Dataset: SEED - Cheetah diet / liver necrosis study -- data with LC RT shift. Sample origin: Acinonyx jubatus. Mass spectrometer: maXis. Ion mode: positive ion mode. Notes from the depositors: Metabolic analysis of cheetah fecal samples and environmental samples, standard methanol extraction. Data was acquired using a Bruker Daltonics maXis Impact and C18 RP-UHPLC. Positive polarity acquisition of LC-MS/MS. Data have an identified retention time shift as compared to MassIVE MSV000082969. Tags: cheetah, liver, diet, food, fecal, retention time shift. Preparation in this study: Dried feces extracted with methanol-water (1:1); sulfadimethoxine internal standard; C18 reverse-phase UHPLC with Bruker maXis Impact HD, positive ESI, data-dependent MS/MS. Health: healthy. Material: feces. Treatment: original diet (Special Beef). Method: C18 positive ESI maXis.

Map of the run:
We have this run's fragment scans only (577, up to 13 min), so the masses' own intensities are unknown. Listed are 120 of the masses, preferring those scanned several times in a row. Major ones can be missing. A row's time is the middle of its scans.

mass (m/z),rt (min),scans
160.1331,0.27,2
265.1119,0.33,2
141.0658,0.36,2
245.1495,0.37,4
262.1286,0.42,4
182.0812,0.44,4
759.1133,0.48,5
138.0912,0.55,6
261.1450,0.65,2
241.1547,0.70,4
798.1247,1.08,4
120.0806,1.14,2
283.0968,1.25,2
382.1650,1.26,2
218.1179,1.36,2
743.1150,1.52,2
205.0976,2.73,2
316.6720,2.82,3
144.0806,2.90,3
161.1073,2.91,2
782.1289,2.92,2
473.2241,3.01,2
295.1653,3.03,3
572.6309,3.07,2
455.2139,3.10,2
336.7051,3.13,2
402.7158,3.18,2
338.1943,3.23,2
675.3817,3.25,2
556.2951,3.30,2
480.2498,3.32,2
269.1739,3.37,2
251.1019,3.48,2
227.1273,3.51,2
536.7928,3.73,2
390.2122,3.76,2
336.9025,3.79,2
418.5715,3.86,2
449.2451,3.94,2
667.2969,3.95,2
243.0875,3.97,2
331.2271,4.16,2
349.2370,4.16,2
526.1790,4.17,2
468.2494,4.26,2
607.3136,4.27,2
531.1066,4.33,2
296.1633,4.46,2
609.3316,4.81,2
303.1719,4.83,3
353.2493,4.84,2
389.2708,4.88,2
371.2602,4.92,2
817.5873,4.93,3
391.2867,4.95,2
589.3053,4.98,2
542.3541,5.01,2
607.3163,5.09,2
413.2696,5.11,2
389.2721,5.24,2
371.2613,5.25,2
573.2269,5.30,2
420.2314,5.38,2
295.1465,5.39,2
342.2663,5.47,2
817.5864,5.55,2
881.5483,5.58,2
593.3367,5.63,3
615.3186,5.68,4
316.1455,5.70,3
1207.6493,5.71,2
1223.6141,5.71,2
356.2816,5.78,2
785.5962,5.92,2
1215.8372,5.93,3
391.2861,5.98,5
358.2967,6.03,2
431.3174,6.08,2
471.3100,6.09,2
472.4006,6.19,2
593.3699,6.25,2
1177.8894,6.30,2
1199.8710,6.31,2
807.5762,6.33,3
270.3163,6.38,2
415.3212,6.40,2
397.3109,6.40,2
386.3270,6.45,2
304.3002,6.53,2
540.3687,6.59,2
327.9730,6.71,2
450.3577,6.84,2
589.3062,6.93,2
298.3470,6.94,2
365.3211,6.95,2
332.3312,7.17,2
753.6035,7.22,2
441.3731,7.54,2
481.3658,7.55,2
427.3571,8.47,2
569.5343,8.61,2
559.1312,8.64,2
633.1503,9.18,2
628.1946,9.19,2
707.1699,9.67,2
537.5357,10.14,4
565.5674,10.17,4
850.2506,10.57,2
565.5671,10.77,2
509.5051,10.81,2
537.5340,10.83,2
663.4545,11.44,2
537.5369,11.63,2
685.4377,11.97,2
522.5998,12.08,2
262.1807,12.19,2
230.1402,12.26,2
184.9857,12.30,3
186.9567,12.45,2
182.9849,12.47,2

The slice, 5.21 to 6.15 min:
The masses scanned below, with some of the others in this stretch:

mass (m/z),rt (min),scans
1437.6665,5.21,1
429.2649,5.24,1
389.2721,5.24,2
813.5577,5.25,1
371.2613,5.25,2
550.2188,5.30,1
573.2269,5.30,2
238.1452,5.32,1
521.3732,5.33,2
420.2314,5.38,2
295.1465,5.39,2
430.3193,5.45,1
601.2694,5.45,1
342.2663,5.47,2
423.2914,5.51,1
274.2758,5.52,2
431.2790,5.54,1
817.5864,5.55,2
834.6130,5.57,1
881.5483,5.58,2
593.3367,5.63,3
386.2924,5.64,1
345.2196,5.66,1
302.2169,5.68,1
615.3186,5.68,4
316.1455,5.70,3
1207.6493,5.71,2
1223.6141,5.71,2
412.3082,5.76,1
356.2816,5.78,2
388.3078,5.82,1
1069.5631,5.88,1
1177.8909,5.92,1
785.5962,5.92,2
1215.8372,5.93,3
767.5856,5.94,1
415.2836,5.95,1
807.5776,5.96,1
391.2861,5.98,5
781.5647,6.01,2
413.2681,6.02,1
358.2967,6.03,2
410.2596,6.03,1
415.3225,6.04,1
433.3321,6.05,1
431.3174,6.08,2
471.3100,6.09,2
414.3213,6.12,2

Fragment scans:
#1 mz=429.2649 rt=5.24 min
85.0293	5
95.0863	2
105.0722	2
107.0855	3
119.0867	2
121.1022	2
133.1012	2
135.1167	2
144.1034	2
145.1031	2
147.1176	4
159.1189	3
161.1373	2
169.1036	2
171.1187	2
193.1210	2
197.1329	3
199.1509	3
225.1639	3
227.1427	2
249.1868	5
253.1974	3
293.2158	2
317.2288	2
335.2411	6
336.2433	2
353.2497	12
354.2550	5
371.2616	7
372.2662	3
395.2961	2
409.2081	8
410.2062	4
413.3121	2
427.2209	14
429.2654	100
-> The ion is C24H38NaO5+. Estimated probability 1.00. Likely class: Steroids and steroid derivatives.
Peak formulas, by exact mass: 85.0293 C4H5O2+ | 95.0863 C7H11+ | 107.0855 C8H11+ | 119.0867 C9H11+ | 121.1022 C9H13+ | 133.1012 C10H13+ | 135.1167 C10H15+ | 147.1176 C11H15+ | 197.1329 C15H17+ | 225.1639 C17H21+ | 249.1868 C16H25O2+ (loss of C8H13NaO3) | 253.1974 C19H25+ | 353.2497 C24H33O2+ | 371.2616 C24H35O3+ | 429.2654 C24H38NaO5+ precursor

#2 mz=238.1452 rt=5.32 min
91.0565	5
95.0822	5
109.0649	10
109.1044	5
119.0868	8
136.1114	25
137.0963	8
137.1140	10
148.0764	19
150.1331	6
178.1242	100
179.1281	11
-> Likely formula C13H19NO3 ([M+H]+, ion C13H20NO3+). Estimated probability 0.85.
Peak formulas, by exact mass: 109.0649 C7H9O+ (loss of C6H11NO2) | 119.0868 C9H11+ (loss of C4H9NO3) | 136.1114 C9H14N+ (loss of C4H6O3) | 137.0963 C9H13O+ (loss of C4H7NO2) | 148.0764 C9H10NO+ (loss of C4H10O2) | 178.1242 C11H16NO+ (loss of C2H4O2)

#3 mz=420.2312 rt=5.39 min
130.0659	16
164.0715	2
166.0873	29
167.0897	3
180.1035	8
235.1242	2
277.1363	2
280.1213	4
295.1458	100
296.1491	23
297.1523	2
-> Ion formula probably C25H30N3O3+. Estimated probability 0.61.
Peak formulas, by exact mass: 130.0659 C9H8N+ | 166.0873 C9H12NO2+ | 180.1035 C10H14NO2+

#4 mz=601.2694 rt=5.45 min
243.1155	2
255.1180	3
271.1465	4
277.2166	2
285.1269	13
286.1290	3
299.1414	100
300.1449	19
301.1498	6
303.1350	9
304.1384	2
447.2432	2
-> The ion is C33H37N4O7+. Estimated probability 0.95. Likely class: Tetrapyrroles and derivatives.
Peak formulas, by exact mass: 285.1269 C21H17O+

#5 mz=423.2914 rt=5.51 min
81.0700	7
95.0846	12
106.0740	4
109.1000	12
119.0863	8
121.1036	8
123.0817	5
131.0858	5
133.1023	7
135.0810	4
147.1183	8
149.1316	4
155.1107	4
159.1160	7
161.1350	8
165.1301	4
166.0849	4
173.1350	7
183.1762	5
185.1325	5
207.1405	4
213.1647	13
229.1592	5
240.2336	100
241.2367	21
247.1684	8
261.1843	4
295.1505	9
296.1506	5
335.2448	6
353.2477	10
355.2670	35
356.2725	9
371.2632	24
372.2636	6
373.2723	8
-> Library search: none. No formula scored well. By mass alone: 131.0858 C10H11+, 123.0817 C8H11O+, 119.0863 C9H11+, 81.0700 C6H9+.

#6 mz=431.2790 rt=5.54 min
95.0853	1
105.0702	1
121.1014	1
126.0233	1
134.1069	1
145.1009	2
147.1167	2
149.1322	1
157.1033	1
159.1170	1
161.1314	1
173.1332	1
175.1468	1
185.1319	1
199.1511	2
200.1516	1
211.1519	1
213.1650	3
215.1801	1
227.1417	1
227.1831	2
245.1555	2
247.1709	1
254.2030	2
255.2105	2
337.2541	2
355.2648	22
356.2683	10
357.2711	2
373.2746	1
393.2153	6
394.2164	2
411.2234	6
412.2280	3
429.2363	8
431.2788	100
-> The ion is C24H40NaO5+. This scan alone may not settle the call. Estimated probability 0.94.
Peak formulas, by exact mass: 105.0702 C8H9+ | 121.1014 C9H13+ | 145.1009 C11H13+ | 147.1167 C11H15+ | 149.1322 C11H17+ | 159.1170 C12H15+ | 173.1332 C13H17+ | 213.1650 C16H21+ | 215.1801 C16H23+ | 245.1555 C16H21O2+ | 247.1709 C16H23O2+ (loss of C8H17NaO3) | 337.2541 C24H33O+ | 355.2648 C24H35O2+ | 431.2788 C24H40NaO5+ precursor

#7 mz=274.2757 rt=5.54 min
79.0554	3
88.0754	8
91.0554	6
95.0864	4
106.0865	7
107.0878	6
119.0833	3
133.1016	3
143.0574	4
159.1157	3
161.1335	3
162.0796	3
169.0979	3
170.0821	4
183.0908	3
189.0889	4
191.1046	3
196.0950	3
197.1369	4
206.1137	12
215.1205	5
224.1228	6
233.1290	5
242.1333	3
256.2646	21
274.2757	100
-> Ion formula probably C16H36NO2+.

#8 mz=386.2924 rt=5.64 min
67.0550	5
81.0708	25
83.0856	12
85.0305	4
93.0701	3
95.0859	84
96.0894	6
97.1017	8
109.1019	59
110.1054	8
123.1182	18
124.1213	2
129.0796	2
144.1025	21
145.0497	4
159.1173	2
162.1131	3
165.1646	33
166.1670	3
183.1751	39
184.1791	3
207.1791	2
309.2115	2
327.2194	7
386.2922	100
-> Likely formula C21H39NO5 ([M+H]+, ion C21H40NO5+). Estimated probability 0.85.
Peak formulas, by exact mass: 67.0550 C5H7+ | 81.0708 C6H9+ | 83.0856 C6H11+ | 95.0859 C7H11+ | 97.1017 C7H13+ | 109.1019 C8H13+ | 123.1182 C9H15+ | 144.1025 C7H14NO2+ | 145.0497 C6H9O4+ | 165.1646 C12H21+ | 183.1751 C12H23O+ | 327.2194 C18H31O5+ (loss of C3H9N) | 386.2922 C21H40NO5+ precursor

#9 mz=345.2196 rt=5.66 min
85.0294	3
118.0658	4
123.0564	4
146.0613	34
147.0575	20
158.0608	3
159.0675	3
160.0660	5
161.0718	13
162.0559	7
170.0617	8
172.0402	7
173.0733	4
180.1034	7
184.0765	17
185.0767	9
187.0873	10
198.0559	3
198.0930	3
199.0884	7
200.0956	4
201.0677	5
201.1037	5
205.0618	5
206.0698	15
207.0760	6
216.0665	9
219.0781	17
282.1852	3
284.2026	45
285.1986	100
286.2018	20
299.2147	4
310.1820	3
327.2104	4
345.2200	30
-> Likely formula C20H28N2O3 ([M+H]+, ion C20H29N2O3+). Estimated probability 0.85.
Peak formulas, by exact mass: 123.0564 C6H7N2O+ | 146.0613 C9H8NO+ (loss of C11H21NO2) | 161.0718 C9H9N2O+ (loss of C11H20O2) | 162.0559 C9H8NO2+ (loss of C11H21NO) | 170.0617 C11H8NO+ (loss of C9H21NO2) | 172.0402 C10H6NO2+ (loss of C10H23NO) | 180.1034 C10H14NO2+ (loss of C10H15NO) | 184.0765 C12H10NO+ (loss of C8H19NO2) | 187.0873 C11H11N2O+ (loss of C9H18O2) | 199.0884 C12H11N2O+ (loss of C8H18O2) | 201.0677 C11H9N2O2+ (loss of C9H20O) | 201.1037 C12H13N2O+ (loss of C8H16O2) | 205.0618 C10H9N2O3+ (loss of C10H20) | 216.0665 C12H10NO3+ (loss of C8H19N) | 219.0781 C11H11N2O3+ (loss of C9H18) | 284.2026 C19H26NO+ (loss of CH3NO2) | 285.1986 C18H25N2O+ (loss of C2H4O2) | 299.2147 C19H27N2O+ (loss of CH2O2) | 345.2200 C20H29N2O3+ precursor

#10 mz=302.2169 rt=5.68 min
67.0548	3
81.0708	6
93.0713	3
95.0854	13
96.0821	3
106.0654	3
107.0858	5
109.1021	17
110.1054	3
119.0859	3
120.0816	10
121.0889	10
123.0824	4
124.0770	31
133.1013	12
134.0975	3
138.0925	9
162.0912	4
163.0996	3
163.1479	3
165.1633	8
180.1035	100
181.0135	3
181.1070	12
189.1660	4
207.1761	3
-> Ion formula probably C16H32NO2S+. This scan alone may not settle the call.

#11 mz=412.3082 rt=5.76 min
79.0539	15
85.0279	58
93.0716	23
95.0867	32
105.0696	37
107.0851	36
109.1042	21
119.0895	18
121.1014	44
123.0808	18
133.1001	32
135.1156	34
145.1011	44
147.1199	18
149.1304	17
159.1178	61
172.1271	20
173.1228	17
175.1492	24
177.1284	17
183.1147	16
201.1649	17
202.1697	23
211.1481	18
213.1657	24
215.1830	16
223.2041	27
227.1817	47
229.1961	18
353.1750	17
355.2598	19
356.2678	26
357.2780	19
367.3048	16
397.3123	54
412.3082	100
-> A weak lead: CAR 16:2;O, C23H41NO5, [M+H]+. This scan alone may not settle the call. Estimated probability 0.82.
Peak formulas, by exact mass: 79.0539 C6H7+ | 85.0279 C4H5O2+ | 95.0867 C7H11+ | 105.0696 C8H9+ | 107.0851 C8H11+ | 121.1014 C9H13+ | 123.0808 C8H11O+ | 133.1001 C10H13+ | 135.1156 C10H15+ | 145.1011 C11H13+ | 159.1178 C12H15+ | 175.1492 C13H19+ | 177.1284 C12H17O+ | 201.1649 C15H21+ | 211.1481 C16H19+ | 213.1657 C16H21+ | 223.2041 C15H27O+ (loss of C8H15NO4) | 412.3082 C23H42NO5+ precursor

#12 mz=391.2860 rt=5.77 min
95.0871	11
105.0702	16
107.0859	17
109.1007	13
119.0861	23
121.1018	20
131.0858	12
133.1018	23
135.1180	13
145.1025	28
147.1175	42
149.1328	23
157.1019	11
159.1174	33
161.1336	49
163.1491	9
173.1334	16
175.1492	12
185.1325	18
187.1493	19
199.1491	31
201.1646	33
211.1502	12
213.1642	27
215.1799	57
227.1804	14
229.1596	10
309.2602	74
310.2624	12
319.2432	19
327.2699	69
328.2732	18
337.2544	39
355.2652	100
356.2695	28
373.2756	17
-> Putatively 12-Ketolithocholic acid (C24H38O4, [M+H]+): CC(CCC(=O)O)C1CCC2C3CCC4CC(O)CCC4(C)C3CC(=O)C12C. (Lipids and lipid-like molecules > Steroids and steroid derivatives).
Peak formulas, by exact mass: 95.0871 C7H11+ | 105.0702 C8H9+ | 107.0859 C8H11+ | 109.1007 C8H13+ | 119.0861 C9H11+ | 121.1018 C9H13+ | 131.0858 C10H11+ | 133.1018 C10H13+ | 135.1180 C10H15+ | 145.1025 C11H13+ | 147.1175 C11H15+ | 149.1328 C11H17+ | 157.1019 C12H13+ | 159.1174 C12H15+ | 161.1336 C12H17+ | 163.1491 C12H19+ | 173.1334 C13H17+ | 175.1492 C13H19+ | 185.1325 C14H17+ | 187.1493 C14H19+ | 199.1491 C15H19+ (loss of C9H20O4) | 201.1646 C15H21+ (loss of C9H18O4) | 211.1502 C16H19+ | 213.1642 C16H21+ (loss of C8H18O4) | 215.1799 C16H23+ (loss of C8H16O4) | 227.1804 C17H23+ (loss of C7H16O4) | 229.1596 C16H21O+ (loss of C8H18O3) | 309.2602 C23H33+ | 319.2432 C24H31+ | 327.2699 C23H35O+ (loss of CH2O2 + H2O) | 337.2544 C24H33O+ (loss of 3 H2O) | 355.2652 C24H35O2+ (loss of 2 H2O) | 373.2756 C24H37O3+ (loss of H2O)

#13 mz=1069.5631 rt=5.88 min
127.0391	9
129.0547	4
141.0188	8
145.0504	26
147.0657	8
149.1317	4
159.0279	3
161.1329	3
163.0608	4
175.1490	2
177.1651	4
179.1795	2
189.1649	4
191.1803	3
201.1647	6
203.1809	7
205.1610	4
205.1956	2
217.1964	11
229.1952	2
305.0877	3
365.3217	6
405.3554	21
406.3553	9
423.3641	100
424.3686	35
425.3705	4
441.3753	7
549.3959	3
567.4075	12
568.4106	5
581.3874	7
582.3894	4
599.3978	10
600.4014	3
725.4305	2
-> Likely Soyasaponin bg, CC1=C(O)C(=O)CC(OC2CC(C)(C)CC3C4=CCC5C6(C)CCC(OC7OC(C(=O)O)C(O)C(O)C7OC7OC(CO)C(O)C(O)C7OC7OC(C)C(O)C(O)C7O)C(C)(CO)C6CCC5(C)C4(C)CCC23C)O1 or a close isomer (C54H84O21, [M+H]+). Estimated probability 0.72.
Peak formulas, by exact mass: 127.0391 C6H7O3+ | 129.0547 C6H9O3+ | 141.0188 C6H5O4+ | 145.0504 C6H9O4+ | 147.0657 C6H11O4+ | 189.1649 C14H21+ | 201.1647 C15H21+ | 203.1809 C15H23+ | 217.1964 C16H25+ | 365.3217 C27H41+ | 423.3641 C30H47O+ | 441.3753 C30H49O2+

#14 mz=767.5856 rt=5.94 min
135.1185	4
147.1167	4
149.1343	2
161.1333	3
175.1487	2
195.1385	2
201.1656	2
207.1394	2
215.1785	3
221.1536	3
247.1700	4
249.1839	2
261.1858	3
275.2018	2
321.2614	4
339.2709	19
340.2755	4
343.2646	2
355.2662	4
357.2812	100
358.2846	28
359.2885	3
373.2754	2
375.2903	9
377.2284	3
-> Likely formula C48H78O7 ([M+H]+, ion C48H79O7+). Estimated probability 0.91. Likely class: Steroids and steroid derivatives.
Possible structures for C48H78O7 [M+H]+ (probability): CC(CCC(=O)OC1CCC2(C)C(C1)CC(O)C1C2CCC2(C)C(C(C)CCC(=O)O)CCC12)C1CCC2C3C(O)CC4CC(O)CCC4(C)C3CCC12C (0.12) | CC(CCC(=O)OC1CCC2(C)C(CCC3C2CC(O)C2(C)C(C(C)CCC(=O)O)CCC32)C1)C1CCC2C3CCC4CC(O)CCC4(C)C3CC(O)C12C (0.08) | CC(CCC(=O)O)C1CCC2C3C(O)CC4CC(OC(=O)CCC(C)C5CCC6C7CCC8CC(O)CCC8(C)C7CC(O)C56C)CCC4(C)C3CCC12C (0.03) | CC(CCC(=O)OC1CCC2(C)C(C1)CC(O)C1C2CCC2(C)C(C(C)CCC(=O)O)CCC12)C1CCC2C3CC(O)C4CC(O)CCC4(C)C3CCC12C (0.03) | CC(CCC(=O)OC1CC2CC(O)CCC2(C)C2CCC3(C)C(C(C)CCC(=O)O)CCC3C12)C1CCC2C3C(O)CC4CC(O)CCC4(C)C3CCC12C (0.03) | something else (0.71)
Peak formulas, by exact mass: 135.1185 C10H15+ | 247.1700 C16H23O2+ | 339.2709 C24H35O+ | 357.2812 C24H37O2+ | 375.2903 C24H39O3+

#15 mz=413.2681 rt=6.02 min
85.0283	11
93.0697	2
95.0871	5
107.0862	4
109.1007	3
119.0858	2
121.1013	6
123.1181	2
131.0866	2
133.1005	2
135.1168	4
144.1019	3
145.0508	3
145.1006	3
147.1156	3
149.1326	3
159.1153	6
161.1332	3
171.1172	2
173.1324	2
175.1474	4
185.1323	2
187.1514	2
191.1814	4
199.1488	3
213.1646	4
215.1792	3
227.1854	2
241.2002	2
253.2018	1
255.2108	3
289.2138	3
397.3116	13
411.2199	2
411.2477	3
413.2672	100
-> This mass peaks at the same time as that of scan 12, and together they fit one molecule, C24H38O4, as [M+H]+ there and [M+Na]+ here. That would make the ion C24H38NaO4+.
Peak formulas, by exact mass: 85.0283 C4H5O2+ | 93.0697 C7H9+ | 95.0871 C7H11+ | 107.0862 C8H11+ | 109.1007 C8H13+ | 119.0858 C9H11+ | 121.1013 C9H13+ | 123.1181 C9H15+ | 131.0866 C10H11+ | 135.1168 C10H15+ | 145.0508 C6H9O4+ | 145.1006 C11H13+ | 149.1326 C11H17+ | 161.1332 C12H17+ | 171.1172 C13H15+ | 173.1324 C13H17+ | 185.1323 C14H17+ | 191.1814 C14H23+ | 199.1488 C15H19+ | 213.1646 C16H21+ | 413.2672 C24H38NaO4+ precursor

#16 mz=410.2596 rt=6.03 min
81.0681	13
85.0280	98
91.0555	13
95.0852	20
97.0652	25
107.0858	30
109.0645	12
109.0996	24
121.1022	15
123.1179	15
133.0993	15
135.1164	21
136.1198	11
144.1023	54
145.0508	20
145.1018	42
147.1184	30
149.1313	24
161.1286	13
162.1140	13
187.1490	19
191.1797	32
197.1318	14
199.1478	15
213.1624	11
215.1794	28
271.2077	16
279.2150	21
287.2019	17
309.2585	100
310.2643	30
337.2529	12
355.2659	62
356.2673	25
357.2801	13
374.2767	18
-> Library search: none. No formula scored well. By mass alone: 145.1018 C11H13+, 123.1179 C9H15+, 121.1022 C9H13+, 107.0858 C8H11+.

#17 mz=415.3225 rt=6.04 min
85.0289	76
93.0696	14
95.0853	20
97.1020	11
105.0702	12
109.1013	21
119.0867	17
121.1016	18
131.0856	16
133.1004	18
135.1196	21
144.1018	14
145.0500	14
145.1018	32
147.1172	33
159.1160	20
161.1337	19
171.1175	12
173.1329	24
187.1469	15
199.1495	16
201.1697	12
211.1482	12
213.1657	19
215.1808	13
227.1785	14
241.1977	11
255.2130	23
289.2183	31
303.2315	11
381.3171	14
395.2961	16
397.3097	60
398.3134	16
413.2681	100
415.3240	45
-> The ion is C27H43O3+. Estimated probability 1.00. Likely class: Steroids and steroid derivatives.
Peak formulas, by exact mass: 85.0289 C4H5O2+ | 93.0696 C7H9+ | 95.0853 C7H11+ | 97.1020 C7H13+ | 105.0702 C8H9+ | 109.1013 C8H13+ | 119.0867 C9H11+ | 121.1016 C9H13+ | 131.0856 C10H11+ | 133.1004 C10H13+ | 145.1018 C11H13+ | 147.1172 C11H15+ | 159.1160 C12H15+ | 161.1337 C12H17+ | 171.1175 C13H15+ | 173.1329 C13H17+ | 187.1469 C14H19+ | 199.1495 C15H19+ | 211.1482 C16H19+ | 213.1657 C16H21+ | 215.1808 C16H23+ | 227.1785 C17H23+ (loss of C10H20O3) | 255.2130 C19H27+ (loss of C8H16O3) | 289.2183 C19H29O2+ (loss of C8H14O) | 303.2315 C20H31O2+ (loss of C7H12O) | 397.3097 C27H41O2+ (loss of H2O) | 415.3240 C27H43O3+ precursor

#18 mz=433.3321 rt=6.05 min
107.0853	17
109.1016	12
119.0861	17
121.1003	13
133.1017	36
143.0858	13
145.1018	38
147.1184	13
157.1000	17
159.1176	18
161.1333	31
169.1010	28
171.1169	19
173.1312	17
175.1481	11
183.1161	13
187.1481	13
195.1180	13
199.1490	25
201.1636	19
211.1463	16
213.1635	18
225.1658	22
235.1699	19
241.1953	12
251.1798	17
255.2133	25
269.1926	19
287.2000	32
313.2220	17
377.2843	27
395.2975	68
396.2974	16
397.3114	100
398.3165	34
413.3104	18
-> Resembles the [M+H-H2O]+ spectrum of a known compound (CC(CCCC(C)C1CCC2C3C(O)CC4CC(O)C(O)CC4(C)C3CC(O)C12C)C(=O)O, m/z 449.3262); the precursor differs by -O. That gives C27H45O4+. The link is tentative.
Peak formulas, by exact mass: 107.0853 C8H11+ | 109.1016 C8H13+ | 119.0861 C9H11+ | 121.1003 C9H13+ | 133.1017 C10H13+ | 143.0858 C11H11+ | 145.1018 C11H13+ | 147.1184 C11H15+ | 157.1000 C12H13+ | 159.1176 C12H15+ | 161.1333 C12H17+ | 169.1010 C13H13+ | 171.1169 C13H15+ | 173.1312 C13H17+ | 183.1161 C14H15+ | 187.1481 C14H19+ | 199.1490 C15H19+ | 201.1636 C15H21+ | 211.1463 C16H19+ | 213.1635 C16H21+ | 225.1658 C17H21+ | 235.1699 C15H23O2+ (loss of C12H22O2) | 287.2000 C19H27O2+ (loss of C8H18O2) | 397.3114 C27H41O2+ (loss of 2 H2O)

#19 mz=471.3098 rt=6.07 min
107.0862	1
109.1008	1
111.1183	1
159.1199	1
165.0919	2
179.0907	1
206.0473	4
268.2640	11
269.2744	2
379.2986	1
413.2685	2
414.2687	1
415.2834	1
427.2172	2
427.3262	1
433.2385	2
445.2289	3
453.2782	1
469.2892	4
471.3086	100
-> Ion formula probably C27H44NaO5+. This ion alone may not settle the call.

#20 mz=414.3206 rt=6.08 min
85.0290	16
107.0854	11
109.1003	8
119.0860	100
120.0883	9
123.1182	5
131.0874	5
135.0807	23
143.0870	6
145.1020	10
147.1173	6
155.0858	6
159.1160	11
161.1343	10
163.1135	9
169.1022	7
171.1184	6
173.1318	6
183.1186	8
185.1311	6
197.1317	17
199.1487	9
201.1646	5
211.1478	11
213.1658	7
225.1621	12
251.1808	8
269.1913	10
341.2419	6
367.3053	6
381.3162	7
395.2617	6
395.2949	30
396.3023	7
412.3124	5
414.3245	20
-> Ion formula probably C23H44NO5+. This scan alone may not settle the call. Estimated probability 0.84.
Peak formulas, by exact mass: 85.0290 C4H5O2+ | 107.0854 C8H11+ | 109.1003 C8H13+ | 119.0860 C9H11+ | 123.1182 C9H15+ | 135.0807 C9H11O+ | 143.0870 C11H11+ | 145.1020 C11H13+ | 147.1173 C11H15+ | 155.0858 C12H11+ | 159.1160 C12H15+ | 163.1135 C11H15O+ | 169.1022 C13H13+ | 171.1184 C13H15+ | 173.1318 C13H17+ | 183.1186 C14H15+ | 185.1311 C14H17+ | 197.1317 C15H17+ | 199.1487 C15H19+ | 201.1646 C15H21+ | 211.1478 C16H19+ | 213.1658 C16H21+ | 225.1621 C17H21+ | 414.3245 C23H44NO5+ precursor

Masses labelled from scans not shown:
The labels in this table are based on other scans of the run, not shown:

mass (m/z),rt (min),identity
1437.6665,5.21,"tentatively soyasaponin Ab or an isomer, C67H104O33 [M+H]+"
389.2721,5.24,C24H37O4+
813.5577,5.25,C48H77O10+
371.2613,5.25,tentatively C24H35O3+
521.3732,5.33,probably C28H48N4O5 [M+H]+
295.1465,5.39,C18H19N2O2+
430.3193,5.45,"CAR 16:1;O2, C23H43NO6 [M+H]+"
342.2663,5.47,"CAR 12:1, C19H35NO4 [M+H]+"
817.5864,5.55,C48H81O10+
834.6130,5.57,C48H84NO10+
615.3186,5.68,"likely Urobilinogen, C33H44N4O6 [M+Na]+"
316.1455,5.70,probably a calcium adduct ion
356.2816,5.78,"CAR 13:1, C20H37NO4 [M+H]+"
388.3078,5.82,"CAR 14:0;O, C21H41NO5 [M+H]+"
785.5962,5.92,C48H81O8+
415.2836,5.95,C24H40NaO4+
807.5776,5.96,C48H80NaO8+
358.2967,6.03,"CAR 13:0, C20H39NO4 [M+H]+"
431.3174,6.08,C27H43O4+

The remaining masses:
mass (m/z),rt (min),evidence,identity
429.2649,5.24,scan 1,C24H38NaO5+
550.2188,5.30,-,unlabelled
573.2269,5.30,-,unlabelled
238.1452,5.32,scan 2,probably C13H19NO3 [M+H]+
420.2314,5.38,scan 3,tentatively C25H30N3O3+
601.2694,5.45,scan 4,C33H37N4O7+
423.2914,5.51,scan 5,unlabelled
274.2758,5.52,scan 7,tentatively C16H36NO2+
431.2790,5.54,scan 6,probably C24H40NaO5+
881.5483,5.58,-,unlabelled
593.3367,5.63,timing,probably [M+H]+ of the molecule that gives 615.3186 (likely Urobilinogen)
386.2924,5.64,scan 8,probably C21H39NO5 [M+H]+
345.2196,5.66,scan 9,probably C20H28N2O3 [M+H]+
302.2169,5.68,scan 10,tentatively C16H32NO2S+
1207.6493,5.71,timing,probably [2M+Na]+ of the molecule that gives 615.3186 (likely Urobilinogen)
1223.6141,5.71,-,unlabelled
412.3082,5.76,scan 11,"tentatively CAR 16:2;O, C23H41NO5 [M+H]+"
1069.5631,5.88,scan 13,"likely Soyasaponin bg or an isomer, C54H84O21 [M+H]+"
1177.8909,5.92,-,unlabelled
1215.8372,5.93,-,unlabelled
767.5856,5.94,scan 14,probably C48H78O7 [M+H]+
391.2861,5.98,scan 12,"putatively 12-Ketolithocholic acid, C24H38O4 [M+H]+"
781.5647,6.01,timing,probably [2M+H]+ of the molecule that gives 391.2861 (putatively 12-Ketolithocholic acid)
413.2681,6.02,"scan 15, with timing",probably [M+Na]+ of the molecule that gives 391.2861 (putatively 12-Ketolithocholic acid)
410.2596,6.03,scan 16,unlabelled
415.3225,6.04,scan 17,C27H43O3+
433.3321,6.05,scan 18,C27H45O4+
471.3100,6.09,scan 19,tentatively C27H44NaO5+
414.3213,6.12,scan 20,tentatively C23H44NO5+

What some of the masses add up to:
- At 5.68 min, 3 masses probably come from one molecule, likely Urobilinogen (C33H44N4O6): 615.3186 [M+Na]+, 593.3367 [M+H]+ and 1207.6493 [2M+Na]+.
- At 5.98 min, 3 masses probably come from one molecule, putatively 12-Ketolithocholic acid (C24H38O4): 391.2861 [M+H]+, 413.2681 [M+Na]+ and 781.5647 [2M+H]+.